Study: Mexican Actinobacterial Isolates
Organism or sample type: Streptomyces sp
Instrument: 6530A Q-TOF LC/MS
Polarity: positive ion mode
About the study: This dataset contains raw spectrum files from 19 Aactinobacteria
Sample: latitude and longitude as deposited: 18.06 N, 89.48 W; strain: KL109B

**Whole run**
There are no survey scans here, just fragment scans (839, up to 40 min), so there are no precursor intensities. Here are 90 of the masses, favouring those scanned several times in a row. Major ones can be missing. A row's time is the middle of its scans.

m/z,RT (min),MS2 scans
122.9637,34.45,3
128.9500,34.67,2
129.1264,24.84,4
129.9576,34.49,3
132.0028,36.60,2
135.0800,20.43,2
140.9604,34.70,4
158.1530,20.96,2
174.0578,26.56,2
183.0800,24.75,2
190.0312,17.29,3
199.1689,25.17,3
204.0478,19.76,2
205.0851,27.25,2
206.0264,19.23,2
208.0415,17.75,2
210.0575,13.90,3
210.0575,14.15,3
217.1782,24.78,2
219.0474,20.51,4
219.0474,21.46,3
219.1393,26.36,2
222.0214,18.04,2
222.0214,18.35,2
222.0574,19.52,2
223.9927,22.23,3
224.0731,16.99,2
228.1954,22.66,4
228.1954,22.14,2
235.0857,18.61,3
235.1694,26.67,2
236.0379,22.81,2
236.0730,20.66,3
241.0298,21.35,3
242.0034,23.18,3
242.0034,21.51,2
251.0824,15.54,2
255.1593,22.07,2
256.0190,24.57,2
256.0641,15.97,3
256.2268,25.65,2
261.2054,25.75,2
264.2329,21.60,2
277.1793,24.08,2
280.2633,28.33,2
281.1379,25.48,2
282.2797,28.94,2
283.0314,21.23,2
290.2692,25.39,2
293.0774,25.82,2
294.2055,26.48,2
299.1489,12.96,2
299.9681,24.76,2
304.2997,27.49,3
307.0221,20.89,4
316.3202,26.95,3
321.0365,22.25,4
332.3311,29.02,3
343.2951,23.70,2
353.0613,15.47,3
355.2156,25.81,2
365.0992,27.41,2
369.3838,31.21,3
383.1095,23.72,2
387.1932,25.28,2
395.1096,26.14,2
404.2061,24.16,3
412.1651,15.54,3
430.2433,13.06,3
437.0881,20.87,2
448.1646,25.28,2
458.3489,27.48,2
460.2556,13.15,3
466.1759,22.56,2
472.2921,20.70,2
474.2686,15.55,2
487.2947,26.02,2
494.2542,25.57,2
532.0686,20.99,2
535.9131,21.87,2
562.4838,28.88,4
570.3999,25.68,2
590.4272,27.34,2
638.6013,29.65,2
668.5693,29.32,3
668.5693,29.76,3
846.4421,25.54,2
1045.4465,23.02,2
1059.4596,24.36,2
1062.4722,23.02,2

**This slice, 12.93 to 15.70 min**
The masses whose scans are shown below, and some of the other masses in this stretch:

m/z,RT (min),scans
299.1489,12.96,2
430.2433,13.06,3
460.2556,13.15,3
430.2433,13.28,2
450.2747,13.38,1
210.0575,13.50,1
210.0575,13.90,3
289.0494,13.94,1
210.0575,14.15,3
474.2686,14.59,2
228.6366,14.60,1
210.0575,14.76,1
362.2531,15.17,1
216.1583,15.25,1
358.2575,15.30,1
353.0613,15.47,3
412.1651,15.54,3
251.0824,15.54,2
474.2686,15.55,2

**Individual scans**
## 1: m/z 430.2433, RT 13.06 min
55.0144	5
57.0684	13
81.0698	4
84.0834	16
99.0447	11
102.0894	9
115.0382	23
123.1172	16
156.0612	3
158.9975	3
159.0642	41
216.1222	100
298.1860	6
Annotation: Fragments: 216.1222 C10H18NO4+, 159.0642 C7H11O4+, 123.1172 C9H15+, 115.0382 C5H7O3+. [M+H]+ of C21H35NO8, probably COC(=O)CCC(=O)OCCN1C(C)(C)CC(OC(=O)CCC(=O)OC)CC1(C)C. Confidence 0.76. Likely class: Carboxylic acids and derivatives.
Possible structures for C21H35NO8 [M+H]+ (probability): COC(=O)CCC(=O)OCCN1C(C)(C)CC(OC(=O)CCC(=O)OC)CC1(C)C (0.76) | other (0.24)

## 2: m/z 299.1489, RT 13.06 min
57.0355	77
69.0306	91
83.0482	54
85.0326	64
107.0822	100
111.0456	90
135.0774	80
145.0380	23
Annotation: Ion formula C15H23O6+; adduct and structure open. A better scan would help confirm this. Much of the strong signal is not assigned to this ion.

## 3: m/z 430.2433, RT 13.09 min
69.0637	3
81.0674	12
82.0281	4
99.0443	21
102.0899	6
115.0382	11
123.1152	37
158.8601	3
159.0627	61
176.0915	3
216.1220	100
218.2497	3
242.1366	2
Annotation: Fragments: 216.1220 C10H18NO4+, 123.1152 C9H15+, 99.0443 C5H7O2+. [M+H]+ of C21H35NO8, probably COC(=O)CCC(=O)OCCN1C(C)(C)CC(OC(=O)CCC(=O)OC)CC1(C)C. Confidence 0.77. Likely class: Carboxylic acids and derivatives.
Possible structures for C21H35NO8 [M+H]+ (probability): COC(=O)CCC(=O)OCCN1C(C)(C)CC(OC(=O)CCC(=O)OC)CC1(C)C (0.77) | other (0.23)

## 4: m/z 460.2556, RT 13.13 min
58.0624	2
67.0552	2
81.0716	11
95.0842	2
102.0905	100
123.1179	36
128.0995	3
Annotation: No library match. Tentative formulas, best first: C22H38NO9+, score 0.45. Small ions: 123.1179 C9H15+, 81.0716 C6H9+.

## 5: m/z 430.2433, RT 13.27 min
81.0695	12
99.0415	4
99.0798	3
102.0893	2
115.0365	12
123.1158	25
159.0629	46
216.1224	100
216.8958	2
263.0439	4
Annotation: Tentatively COC(=O)CCC(=O)OCCN1C(C)(C)CC(OC(=O)CCC(=O)OC)CC1(C)C (C21H35NO8, [M+H]+). A better scan would help confirm this. Confidence 0.70.
Possible structures for C21H35NO8 [M+H]+ (probability): COC(=O)CCC(=O)OCCN1C(C)(C)CC(OC(=O)CCC(=O)OC)CC1(C)C (0.70) | other (0.30)

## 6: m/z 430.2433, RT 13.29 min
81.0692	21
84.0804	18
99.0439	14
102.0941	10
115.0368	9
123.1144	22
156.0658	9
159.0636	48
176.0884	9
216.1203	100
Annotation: Assigned ions: 216.1203 C10H18NO4+, 159.0636 C7H11O4+. [M+H]+ of C21H35NO8, probably COC(=O)CCC(=O)OCCN1C(C)(C)CC(OC(=O)CCC(=O)OC)CC1(C)C. Confidence 0.77. Likely class: Carboxylic acids and derivatives.
Possible structures for C21H35NO8 [M+H]+ (probability): COC(=O)CCC(=O)OCCN1C(C)(C)CC(OC(=O)CCC(=O)OC)CC1(C)C (0.77) | other (0.23)

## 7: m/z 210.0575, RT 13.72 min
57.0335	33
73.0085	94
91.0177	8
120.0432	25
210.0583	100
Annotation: C10H12NO2S+; most likely C10H11NO2S as [M+H]+. No structure assigned. Confidence 0.91. Likely class: Phenols. A better scan would help confirm this.
Possible structures for C10H11NO2S [M+H]+ (probability): Aerugine, OCC1CSC(c2ccccc2O)=N1 (0.41) | other (0.59)

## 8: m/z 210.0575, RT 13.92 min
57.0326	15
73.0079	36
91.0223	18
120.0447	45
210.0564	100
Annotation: Assigned product ions: 120.0447 C7H6NO+, 91.0223 C3H7OS+, 57.0326 C3H5O+. Tentatively Aerugine, OCC1CSC(c2ccccc2O)=N1 or a related isomer (C10H11NO2S, [M+H]+). Confidence 0.52. Likely class: Phenols.
Possible structures for C10H11NO2S [M+H]+ (probability): Aerugine, OCC1CSC(c2ccccc2O)=N1 (0.45) | other (0.55)

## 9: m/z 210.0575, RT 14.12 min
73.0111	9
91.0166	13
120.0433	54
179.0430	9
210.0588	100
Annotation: Assigned ions: 120.0433 C7H6NO+, 73.0111 C3H5S+. Tentatively Aerugine, OCC1CSC(c2ccccc2O)=N1 (C10H11NO2S, [M+H]+). Confidence 0.65.
Possible structures for C10H11NO2S [M+H]+ (probability): Aerugine, OCC1CSC(c2ccccc2O)=N1 (0.65) | other (0.35)

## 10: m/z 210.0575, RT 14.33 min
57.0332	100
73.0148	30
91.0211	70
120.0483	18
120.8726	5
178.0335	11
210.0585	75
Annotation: Assigned product ions: 91.0211 C3H7OS+, 57.0332 C3H5O+. Tentatively Aerugine, OCC1CSC(c2ccccc2O)=N1 or a related isomer (C10H11NO2S, [M+H]+). Confidence 0.51. Likely class: Phenols.
Possible structures for C10H11NO2S [M+H]+ (probability): Aerugine, OCC1CSC(c2ccccc2O)=N1 (0.44) | other (0.56)

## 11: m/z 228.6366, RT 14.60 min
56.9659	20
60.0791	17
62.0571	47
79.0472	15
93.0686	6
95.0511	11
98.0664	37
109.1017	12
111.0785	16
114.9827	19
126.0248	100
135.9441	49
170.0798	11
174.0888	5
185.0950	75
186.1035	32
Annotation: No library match. No formula scored well.

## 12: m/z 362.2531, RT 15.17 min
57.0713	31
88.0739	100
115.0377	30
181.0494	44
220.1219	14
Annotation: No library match. No formula scored well. Small ions: 88.0739 C4H10NO+, 57.0713 C4H9+.

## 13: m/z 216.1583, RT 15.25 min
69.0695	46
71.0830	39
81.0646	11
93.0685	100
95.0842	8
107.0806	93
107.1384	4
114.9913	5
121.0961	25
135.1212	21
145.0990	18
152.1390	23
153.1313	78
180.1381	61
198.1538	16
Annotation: Fragments: 180.1381 C11H18NO+, 93.0685 C7H9+, 69.0695 C5H9+. Ion formula probably C11H22NO3+. Much of the strong signal is not assigned to this ion.

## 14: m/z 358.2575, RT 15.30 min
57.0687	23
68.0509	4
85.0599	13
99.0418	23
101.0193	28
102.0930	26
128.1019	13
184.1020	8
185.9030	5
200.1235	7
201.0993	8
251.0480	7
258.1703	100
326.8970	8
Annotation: C19H36NO5+; most likely C19H35NO5 as [M+H]+. No structure assigned. A better scan would help confirm this. Confidence 0.73.
Possible structures for C19H35NO5 [M+H]+ (probability): CCC(CC)(C(=O)OC)C(=O)OCCN1C(C)(C)CC(O)CC1(C)C (0.33) | other (0.67)

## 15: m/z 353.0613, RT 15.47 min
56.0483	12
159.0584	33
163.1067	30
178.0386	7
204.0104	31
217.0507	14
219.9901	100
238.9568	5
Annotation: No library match. Tentative formulas, best first: C15H17N2O4S2+, score 0.13. Small ions: 56.0483 C3H6N+.

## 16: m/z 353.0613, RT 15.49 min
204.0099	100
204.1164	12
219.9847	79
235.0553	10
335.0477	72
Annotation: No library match. Tentative formulas, best first: C14H13N2O9+, score 0.61; C18H13N2O4S+, score 0.08. The first would be C14H12N2O9 as [M+H]+. Precursor loses H2O to 335.0477.

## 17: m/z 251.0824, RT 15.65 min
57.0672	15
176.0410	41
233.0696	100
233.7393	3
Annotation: Ion formula probably C15H11N2O2+. Confidence 0.69.

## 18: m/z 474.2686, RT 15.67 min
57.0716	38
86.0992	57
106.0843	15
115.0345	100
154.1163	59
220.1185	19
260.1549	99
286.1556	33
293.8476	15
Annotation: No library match. No formula scored well. Small ions: 106.0843 C4H12NO2+, 57.0716 C4H9+.

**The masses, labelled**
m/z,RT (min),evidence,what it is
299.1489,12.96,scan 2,probably C15H23O6+ (the spectrum may be mixed)
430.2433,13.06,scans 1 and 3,"likely COC(=O)CCC(=O)OCCN1C(C)(C)CC(OC(=O)CCC(=O)OC)CC1(C)C, C21H35NO8 [M+H]+, usually a lab contaminant"
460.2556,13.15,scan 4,unknown
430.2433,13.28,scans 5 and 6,"likely COC(=O)CCC(=O)OCCN1C(C)(C)CC(OC(=O)CCC(=O)OC)CC1(C)C, C21H35NO8 [M+H]+, usually a lab contaminant"
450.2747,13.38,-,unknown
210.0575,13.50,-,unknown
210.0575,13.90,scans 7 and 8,"tentatively Aerugine or an isomer, C10H11NO2S [M+H]+"
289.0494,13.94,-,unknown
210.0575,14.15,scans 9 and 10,"tentatively Aerugine, C10H11NO2S [M+H]+"
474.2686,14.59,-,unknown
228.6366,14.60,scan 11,unknown
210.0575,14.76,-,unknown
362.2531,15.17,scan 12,unknown
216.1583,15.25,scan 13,tentatively C11H22NO3+ (the spectrum may be mixed)
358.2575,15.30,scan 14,probably C19H35NO5 [M+H]+
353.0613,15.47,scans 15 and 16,unknown
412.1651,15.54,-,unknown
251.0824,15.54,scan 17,tentatively C15H11N2O2+
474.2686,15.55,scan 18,unknown